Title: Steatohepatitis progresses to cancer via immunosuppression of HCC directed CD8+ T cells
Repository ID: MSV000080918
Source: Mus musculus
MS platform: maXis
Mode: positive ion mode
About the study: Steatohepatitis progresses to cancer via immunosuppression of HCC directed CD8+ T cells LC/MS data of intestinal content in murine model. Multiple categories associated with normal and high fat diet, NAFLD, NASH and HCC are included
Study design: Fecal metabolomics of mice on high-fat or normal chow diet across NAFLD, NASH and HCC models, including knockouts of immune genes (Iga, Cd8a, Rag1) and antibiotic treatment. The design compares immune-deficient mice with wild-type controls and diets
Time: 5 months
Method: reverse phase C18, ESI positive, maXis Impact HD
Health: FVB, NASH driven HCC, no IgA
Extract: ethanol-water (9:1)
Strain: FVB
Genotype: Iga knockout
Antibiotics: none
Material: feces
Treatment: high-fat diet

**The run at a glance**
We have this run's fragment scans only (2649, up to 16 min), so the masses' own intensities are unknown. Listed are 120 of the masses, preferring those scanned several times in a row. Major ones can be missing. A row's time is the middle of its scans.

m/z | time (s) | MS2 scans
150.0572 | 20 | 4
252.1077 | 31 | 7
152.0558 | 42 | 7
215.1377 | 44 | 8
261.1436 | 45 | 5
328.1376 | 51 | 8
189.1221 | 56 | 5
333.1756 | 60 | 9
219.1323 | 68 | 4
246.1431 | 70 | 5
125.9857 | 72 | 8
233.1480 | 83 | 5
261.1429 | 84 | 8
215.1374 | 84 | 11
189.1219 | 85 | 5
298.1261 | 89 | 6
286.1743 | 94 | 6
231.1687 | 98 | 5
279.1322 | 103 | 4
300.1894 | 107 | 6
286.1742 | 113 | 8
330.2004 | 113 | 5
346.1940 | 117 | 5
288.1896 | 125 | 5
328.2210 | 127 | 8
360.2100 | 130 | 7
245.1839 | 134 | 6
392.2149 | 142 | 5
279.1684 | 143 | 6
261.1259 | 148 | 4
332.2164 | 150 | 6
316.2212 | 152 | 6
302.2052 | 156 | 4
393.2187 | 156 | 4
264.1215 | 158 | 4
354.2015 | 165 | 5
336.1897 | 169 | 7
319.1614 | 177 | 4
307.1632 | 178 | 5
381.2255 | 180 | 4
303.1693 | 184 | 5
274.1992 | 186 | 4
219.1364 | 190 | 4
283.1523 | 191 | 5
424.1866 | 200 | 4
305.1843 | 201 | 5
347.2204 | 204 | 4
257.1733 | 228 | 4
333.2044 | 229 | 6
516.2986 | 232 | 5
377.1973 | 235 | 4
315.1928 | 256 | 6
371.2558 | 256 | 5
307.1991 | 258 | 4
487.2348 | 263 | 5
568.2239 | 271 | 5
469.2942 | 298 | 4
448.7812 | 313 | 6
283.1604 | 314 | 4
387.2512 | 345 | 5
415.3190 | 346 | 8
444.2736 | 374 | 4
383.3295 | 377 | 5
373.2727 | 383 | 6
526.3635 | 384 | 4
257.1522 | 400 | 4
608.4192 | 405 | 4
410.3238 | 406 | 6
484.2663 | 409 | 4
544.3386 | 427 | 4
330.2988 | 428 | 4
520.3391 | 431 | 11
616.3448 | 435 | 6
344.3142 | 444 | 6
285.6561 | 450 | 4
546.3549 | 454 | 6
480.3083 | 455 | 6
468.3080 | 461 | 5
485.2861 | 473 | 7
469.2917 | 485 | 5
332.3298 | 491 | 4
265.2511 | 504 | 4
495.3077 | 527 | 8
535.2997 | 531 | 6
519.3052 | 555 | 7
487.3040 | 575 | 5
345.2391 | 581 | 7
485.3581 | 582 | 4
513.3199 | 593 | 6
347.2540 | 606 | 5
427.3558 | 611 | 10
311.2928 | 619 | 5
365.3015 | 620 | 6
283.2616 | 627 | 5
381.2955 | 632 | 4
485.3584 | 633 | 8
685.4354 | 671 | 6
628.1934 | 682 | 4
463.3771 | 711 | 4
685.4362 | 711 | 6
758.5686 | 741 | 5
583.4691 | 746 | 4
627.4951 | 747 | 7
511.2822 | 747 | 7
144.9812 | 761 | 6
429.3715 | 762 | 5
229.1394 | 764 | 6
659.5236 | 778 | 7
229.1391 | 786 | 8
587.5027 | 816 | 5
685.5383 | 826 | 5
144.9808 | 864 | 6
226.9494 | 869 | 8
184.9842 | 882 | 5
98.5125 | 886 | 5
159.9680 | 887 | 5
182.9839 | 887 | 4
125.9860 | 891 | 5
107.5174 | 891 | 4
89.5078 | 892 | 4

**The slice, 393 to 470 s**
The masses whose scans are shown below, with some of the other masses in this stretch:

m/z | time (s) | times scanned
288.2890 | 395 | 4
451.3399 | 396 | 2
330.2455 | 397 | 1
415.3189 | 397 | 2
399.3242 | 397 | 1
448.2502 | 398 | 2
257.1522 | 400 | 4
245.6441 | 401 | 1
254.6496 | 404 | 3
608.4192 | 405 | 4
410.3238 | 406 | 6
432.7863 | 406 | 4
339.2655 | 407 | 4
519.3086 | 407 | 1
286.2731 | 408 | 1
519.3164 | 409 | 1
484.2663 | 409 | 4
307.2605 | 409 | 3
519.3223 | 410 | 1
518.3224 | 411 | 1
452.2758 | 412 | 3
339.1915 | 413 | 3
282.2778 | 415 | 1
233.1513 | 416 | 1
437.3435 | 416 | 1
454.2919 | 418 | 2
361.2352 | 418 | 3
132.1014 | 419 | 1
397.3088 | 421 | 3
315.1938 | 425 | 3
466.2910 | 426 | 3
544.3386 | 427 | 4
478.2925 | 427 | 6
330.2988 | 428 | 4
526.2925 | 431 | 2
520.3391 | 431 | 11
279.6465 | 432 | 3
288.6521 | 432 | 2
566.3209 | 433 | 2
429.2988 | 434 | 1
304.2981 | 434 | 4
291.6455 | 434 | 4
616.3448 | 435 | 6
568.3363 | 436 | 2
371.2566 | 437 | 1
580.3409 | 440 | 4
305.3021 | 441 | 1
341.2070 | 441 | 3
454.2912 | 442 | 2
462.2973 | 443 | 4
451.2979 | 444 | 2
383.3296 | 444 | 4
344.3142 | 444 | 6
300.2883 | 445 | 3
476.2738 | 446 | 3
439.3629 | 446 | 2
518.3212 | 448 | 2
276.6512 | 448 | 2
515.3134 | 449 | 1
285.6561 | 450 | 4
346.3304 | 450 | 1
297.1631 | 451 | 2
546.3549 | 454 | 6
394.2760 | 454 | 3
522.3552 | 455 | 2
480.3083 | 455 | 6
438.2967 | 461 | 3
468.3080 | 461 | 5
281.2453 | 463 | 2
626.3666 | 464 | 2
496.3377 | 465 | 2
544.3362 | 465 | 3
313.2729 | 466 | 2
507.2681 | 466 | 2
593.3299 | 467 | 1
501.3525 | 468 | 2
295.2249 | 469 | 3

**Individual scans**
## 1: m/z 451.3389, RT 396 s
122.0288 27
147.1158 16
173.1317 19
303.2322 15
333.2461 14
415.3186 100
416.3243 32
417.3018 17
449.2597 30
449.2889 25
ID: Tentative composition C27H47O5+. (p = 0.84).
Assigned peaks: 147.1158 = C11H15+; 173.1317 = C13H17+; 303.2322 = C20H31O2+; 415.3186 = C27H43O3+ loss of 2 H2O; 417.3018 = C26H41O4+

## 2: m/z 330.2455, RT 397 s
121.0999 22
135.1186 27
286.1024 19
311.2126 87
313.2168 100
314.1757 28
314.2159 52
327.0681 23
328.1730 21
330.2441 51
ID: Tentative composition C18H36NO2S+. This scan alone may not settle the call. Some main peaks are unassigned, so the spectrum may be mixed.

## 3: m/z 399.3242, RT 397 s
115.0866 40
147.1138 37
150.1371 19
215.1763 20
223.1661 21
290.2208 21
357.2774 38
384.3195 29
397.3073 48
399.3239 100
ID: Tentative composition C27H43O2+.

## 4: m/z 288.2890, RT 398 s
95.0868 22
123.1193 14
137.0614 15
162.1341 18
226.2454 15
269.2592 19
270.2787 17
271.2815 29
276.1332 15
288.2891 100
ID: Ion formula C17H38NO2+; adduct and structure open. This scan alone may not settle the call. Some main peaks are unassigned, so the spectrum may be mixed.

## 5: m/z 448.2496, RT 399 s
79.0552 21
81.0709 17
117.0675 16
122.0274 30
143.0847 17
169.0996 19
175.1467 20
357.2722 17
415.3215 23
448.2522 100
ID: Low-mass fragments fit 81.0709 C6H9+, 79.0552 C6H7+.

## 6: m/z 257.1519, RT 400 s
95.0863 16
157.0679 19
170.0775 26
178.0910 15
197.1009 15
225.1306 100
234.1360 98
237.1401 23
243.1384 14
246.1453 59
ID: Low-mass fragments fit 95.0863 C7H11+.

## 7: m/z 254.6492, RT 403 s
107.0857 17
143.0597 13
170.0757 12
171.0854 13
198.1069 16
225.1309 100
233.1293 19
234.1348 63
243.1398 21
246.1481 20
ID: Not annotated.

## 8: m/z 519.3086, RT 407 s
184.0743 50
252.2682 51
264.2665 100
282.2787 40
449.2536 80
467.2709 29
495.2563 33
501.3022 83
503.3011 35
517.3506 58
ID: Losses from the precursor: H2O to 501.3022.

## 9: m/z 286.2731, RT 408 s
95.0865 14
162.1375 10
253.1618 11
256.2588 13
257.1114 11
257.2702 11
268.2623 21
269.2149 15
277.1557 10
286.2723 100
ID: Tentative composition C17H36NO2+.

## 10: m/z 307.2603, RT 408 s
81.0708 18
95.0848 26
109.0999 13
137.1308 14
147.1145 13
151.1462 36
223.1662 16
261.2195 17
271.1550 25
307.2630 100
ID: Tentative composition C20H35O2+.

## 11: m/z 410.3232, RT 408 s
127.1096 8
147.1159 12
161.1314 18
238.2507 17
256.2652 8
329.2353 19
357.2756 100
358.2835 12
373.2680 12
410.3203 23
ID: Tentative composition C24H44NO4+. (p = 0.87). Class: Steroids and steroid derivatives.
Assigned peaks: 127.1096 = C8H15O+; 147.1159 = C11H15+; 161.1314 = C12H17+; 238.2507 = C16H32N+; 256.2652 = C16H34NO+; 357.2756 = C24H37O2+ loss of 2 H2O + NH3; 410.3203 = C24H44NO4+ precursor
Ranked candidates for C24H40O4 [M+NH4]+: Hyodeoxycholic acid, CC(CCC(=O)O)C1CCC2C3CC(O)C4CC(O)CCC4(C)C3CCC12C 0.07; ChenoDeoxyCholic acid, CC(CCC(=O)O)C1CCC2C3C(O)CC4CC(O)CCC4(C)C3CCC12C 0.04; something else 0.89

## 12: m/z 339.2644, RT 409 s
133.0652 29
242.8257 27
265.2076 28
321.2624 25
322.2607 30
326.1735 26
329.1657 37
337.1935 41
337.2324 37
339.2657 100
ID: Tentative composition C24H35O+. This scan alone may not settle the call. Some main peaks are unassigned, so the spectrum may be mixed.

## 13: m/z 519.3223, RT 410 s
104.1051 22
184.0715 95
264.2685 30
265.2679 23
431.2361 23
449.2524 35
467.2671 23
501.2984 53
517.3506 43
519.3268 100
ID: Low-mass fragments fit 104.1051 C5H14NO+.

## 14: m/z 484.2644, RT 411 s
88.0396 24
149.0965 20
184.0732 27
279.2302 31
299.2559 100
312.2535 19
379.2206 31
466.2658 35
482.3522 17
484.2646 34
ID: Tentatively the lipid LPS 15:0 (C21H42NO9P, [M+H]+). This scan alone may not settle the call. (p = 0.61).
Assigned peaks: 88.0396 = C3H6NO2+; 149.0965 = C10H13O+; 279.2302 = C18H31O2+; 299.2559 = C18H35O3+; 312.2535 = C18H34NO3+; 379.2206 = C18H36O6P+; 484.2646 = C21H43NO9P+ precursor

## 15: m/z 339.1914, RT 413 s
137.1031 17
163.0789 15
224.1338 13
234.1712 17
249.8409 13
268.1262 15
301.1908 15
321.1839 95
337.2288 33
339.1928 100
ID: Tentative composition C20H28NaO3+. This scan alone may not settle the call. Some main peaks are unassigned, so the spectrum may be mixed.

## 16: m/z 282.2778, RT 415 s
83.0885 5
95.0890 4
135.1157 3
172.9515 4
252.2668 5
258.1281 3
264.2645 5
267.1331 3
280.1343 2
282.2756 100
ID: Tentative composition C18H36NO+.

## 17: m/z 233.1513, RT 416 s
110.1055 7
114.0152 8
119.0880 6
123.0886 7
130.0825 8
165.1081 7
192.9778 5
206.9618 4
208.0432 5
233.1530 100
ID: Tentative composition C15H21O2+. This scan alone may not settle the call.

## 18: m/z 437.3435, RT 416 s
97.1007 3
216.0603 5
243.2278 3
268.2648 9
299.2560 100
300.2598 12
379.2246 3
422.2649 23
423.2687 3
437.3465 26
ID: Likely the lipid FA 18:2 amide of arginine (C24H44N4O3, [M+H]+). This scan alone may not settle the call. (p = 0.81).
Assigned peaks: 268.2648 = C17H34NO+; 299.2560 = C18H35O3+; 437.3465 = C24H45N4O3+ precursor

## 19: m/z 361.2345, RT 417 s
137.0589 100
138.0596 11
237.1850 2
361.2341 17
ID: C22H33O4+; most likely C22H32O4 as [M+H]+. No structure assigned. (p = 0.80).
Assigned peaks: 137.0589 = C8H9O2+; 361.2341 = C22H33O4+ precursor

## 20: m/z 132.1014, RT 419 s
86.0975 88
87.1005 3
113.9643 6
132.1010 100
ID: [M+H]+ of C6H13NO2; a weak lead is Leucine, CC(C)CC(N)C(=O)O or something close to it. (p = 0.61). Class: Carboxylic acids and derivatives.
Assigned peaks: 86.0975 = C5H12N+ loss of CH2O2; 132.1010 = C6H14NO2+ precursor

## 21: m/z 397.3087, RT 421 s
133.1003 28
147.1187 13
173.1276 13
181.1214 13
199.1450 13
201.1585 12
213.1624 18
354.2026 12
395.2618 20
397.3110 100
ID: Tentative composition C27H41O2+.

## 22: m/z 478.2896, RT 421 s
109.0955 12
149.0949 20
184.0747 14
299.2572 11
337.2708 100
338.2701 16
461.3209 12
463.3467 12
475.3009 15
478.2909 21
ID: Tentative composition C23H45NO7P+. (p = 0.84). Class: Glycerophospholipids.
Assigned peaks: 149.0949 = C10H13O+; 184.0747 = C12H10NO+; 299.2572 = C18H35O3+; 337.2708 = C21H37O3+; 338.2701 = C20H36NO3+; 478.2909 = C23H45NO7P+ precursor

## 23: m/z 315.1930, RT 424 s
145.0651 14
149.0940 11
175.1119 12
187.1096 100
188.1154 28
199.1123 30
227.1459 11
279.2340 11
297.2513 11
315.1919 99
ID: [M+H]+ of C20H26O3; probably CC(C)c1ccc2c(c1)C(=O)CC1C(C)(C(=O)O)CCCC21C or a near isomer. (p = 0.75).
Assigned peaks: 145.0651 = C10H9O+; 149.0940 = C10H13O+; 175.1119 = C12H15O+; 187.1096 = C13H15O+; 199.1123 = C14H15O+; 315.1919 = C20H27O3+ precursor
Ranked candidates for C20H26O3 [M+H]+: CC(C)c1ccc2c(c1)C(=O)CC1C(C)(C(=O)O)CCCC21C 0.43; something else 0.57

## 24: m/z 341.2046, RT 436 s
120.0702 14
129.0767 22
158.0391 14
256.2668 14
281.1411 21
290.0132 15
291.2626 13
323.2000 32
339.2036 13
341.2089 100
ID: Unassigned.

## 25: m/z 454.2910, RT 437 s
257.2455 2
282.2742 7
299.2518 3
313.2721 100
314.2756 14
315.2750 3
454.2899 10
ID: Fragments are those of a lysophosphatidylethanolamine. Mass fits LPE 16:0, C21H44NO7P, as [M+H]+.
Assigned peaks: 313.2721 = C19H37O3+; 454.2899 = C21H45NO7P+ precursor

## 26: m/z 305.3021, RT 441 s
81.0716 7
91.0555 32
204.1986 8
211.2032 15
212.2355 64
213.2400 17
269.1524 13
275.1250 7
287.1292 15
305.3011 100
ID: [M]+ of C21H38N; probably Benzododecinium, CCCCCCCCCCCC[N+](C)(C)Cc1ccccc1 or a near isomer. (p = 0.85) Class: Benzene and substituted derivatives. The selected precursor is its M+1 isotope peak.

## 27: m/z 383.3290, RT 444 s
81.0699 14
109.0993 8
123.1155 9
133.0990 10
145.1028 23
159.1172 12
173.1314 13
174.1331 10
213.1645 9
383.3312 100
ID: Tentative composition C27H43O+.

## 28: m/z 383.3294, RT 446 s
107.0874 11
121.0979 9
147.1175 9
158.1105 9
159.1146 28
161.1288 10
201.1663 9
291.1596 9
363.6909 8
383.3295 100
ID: Ion formula C27H43O+; adduct and structure open.

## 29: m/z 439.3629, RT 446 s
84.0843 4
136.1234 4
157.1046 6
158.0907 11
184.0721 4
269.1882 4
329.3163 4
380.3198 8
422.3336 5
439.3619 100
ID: Losses from the precursor: NH3 to 422.3336.

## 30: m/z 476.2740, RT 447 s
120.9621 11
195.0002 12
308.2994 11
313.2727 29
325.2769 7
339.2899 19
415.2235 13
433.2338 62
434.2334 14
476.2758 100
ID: Appears at about the same time as scan 25, and together they fit one molecule, C21H44NO7P, as [M+H]+ there and [M+Na]+ here. Tentatively the lipid LPE 16:0 (C21H44NO7P, [M+Na]+). (p = 0.52).
Assigned peaks: 313.2727 = C19H37O3+; 415.2235 = C19H37NaO6P+ loss of C2H7NO; 433.2338 = C19H39NaO7P+ loss of C2H5N; 476.2758 = C21H44NNaO7P+ precursor

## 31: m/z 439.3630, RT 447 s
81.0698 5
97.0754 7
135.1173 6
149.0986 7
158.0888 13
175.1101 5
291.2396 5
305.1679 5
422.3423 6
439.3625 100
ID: Ion formula C24H47N4O3+; adduct and structure open. This scan alone may not settle the call.

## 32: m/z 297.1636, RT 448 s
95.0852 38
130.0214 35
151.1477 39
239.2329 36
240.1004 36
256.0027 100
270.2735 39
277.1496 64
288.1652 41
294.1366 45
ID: Unknown.

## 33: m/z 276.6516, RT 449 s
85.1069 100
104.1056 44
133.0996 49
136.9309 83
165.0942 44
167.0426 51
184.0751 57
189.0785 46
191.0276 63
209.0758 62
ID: Unknown.

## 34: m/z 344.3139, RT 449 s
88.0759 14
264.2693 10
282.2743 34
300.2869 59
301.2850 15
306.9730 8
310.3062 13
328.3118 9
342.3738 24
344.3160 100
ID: Tentative composition C20H42NO3+.

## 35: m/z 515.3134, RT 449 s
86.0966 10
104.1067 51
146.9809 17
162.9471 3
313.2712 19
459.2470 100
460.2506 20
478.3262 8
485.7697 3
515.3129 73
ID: Low-mass fragments fit 104.1067 C5H14NO+, 86.0966 C5H12N+.

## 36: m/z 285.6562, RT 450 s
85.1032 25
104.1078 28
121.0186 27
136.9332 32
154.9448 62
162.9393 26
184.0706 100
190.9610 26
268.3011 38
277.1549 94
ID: Unassigned.

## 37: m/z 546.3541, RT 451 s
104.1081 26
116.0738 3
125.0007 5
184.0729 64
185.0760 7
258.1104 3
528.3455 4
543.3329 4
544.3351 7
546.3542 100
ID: Tentatively the lipid LPC 20:3 (C28H52NO7P, [M+H]+). (p = 0.69).
Assigned peaks: 104.1081 = C5H14NO+; 125.0007 = C2H6O4P+; 528.3455 = C28H51NO6P+ loss of H2O; 546.3542 = C28H53NO7P+ precursor

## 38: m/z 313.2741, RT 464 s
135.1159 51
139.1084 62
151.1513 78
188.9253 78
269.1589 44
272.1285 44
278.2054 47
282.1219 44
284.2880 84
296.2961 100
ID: Not annotated.

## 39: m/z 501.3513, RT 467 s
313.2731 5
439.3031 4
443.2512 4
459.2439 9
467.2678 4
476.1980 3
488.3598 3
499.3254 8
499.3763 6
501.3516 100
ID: Unknown.

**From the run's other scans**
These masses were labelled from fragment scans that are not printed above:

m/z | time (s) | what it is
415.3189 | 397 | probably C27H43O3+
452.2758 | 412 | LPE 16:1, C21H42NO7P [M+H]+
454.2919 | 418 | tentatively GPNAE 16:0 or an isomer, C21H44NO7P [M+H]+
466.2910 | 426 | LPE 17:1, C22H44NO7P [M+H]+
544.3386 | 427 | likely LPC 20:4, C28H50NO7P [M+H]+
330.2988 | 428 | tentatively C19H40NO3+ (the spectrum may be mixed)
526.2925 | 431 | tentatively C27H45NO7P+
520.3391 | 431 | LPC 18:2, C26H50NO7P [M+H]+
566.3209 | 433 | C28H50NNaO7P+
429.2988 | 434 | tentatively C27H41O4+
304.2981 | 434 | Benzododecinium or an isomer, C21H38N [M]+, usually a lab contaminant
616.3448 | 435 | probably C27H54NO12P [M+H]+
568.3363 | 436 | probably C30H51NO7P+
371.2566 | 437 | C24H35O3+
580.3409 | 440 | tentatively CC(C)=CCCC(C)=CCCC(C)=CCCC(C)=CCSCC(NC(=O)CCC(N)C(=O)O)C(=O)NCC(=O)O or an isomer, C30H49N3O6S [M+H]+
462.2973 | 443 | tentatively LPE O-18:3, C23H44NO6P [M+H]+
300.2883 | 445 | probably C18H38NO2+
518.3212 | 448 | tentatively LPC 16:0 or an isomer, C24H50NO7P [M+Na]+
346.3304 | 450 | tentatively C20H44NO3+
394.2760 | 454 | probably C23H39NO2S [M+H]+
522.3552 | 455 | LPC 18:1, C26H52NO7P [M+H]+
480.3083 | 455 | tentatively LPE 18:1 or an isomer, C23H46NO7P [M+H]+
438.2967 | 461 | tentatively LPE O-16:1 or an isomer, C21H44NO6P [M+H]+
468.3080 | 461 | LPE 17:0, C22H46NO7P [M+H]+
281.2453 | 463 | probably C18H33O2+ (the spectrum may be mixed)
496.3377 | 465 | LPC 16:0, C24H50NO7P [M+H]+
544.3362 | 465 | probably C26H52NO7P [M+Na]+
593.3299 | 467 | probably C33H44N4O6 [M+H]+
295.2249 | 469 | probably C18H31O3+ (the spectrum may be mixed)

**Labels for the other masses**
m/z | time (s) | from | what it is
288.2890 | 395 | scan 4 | probably C17H38NO2+ (the spectrum may be mixed)
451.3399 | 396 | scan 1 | tentatively C27H47O5+
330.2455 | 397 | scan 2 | tentatively C18H36NO2S+ (the spectrum may be mixed)
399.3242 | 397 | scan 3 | tentatively C27H43O2+
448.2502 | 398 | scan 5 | unknown
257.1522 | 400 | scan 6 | unknown
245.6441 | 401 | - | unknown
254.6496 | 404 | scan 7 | unknown
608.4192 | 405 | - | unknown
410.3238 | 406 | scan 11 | tentatively C24H44NO4+
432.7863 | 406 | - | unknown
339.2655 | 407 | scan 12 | tentatively C24H35O+ (the spectrum may be mixed)
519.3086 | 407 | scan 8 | unknown
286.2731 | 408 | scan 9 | tentatively C17H36NO2+
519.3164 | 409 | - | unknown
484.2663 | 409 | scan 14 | tentatively LPS 15:0, C21H42NO9P [M+H]+
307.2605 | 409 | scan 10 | tentatively C20H35O2+
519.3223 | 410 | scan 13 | unknown
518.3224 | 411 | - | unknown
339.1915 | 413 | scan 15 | tentatively C20H28NaO3+ (the spectrum may be mixed)
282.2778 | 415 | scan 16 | tentatively C18H36NO+
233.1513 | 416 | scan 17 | tentatively C15H21O2+
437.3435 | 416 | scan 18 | likely FA 18:2 amide of arginine, C24H44N4O3 [M+H]+
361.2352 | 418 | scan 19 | probably C22H32O4 [M+H]+
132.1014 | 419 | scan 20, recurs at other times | tentatively Leucine or an isomer, C6H13NO2 [M+H]+ (perhaps background, or a peak's tail)
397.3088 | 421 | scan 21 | tentatively C27H41O2+
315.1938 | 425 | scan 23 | likely CC(C)c1ccc2c(c1)C(=O)CC1C(C)(C(=O)O)CCCC21C or an isomer, C20H26O3 [M+H]+
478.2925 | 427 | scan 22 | tentatively C23H45NO7P+
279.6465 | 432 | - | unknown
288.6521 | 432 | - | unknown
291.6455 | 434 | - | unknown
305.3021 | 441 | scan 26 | perhaps an isotope peak of C21H38N+
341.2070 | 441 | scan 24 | unknown
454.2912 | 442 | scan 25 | LPE 16:0, C21H44NO7P [M+H]+
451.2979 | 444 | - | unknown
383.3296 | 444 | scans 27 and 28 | tentatively C27H43O+
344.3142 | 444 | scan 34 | tentatively C20H42NO3+
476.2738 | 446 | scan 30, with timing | probably [M+Na]+ of the molecule that gives 454.2912 (LPE 16:0)
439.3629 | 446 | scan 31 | probably C24H47N4O3+
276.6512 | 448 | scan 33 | unknown
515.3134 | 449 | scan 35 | unknown
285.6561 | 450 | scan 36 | unknown
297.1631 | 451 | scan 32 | unknown
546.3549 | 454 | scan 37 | tentatively LPC 20:3, C28H52NO7P [M+H]+
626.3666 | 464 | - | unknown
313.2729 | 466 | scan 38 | unknown
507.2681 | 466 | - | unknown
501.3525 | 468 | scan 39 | unknown

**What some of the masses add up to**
- At 442 s, 2 masses probably come from one molecule, LPE 16:0 (C21H44NO7P): 454.2912 [M+H]+ and 476.2738 [M+Na]+.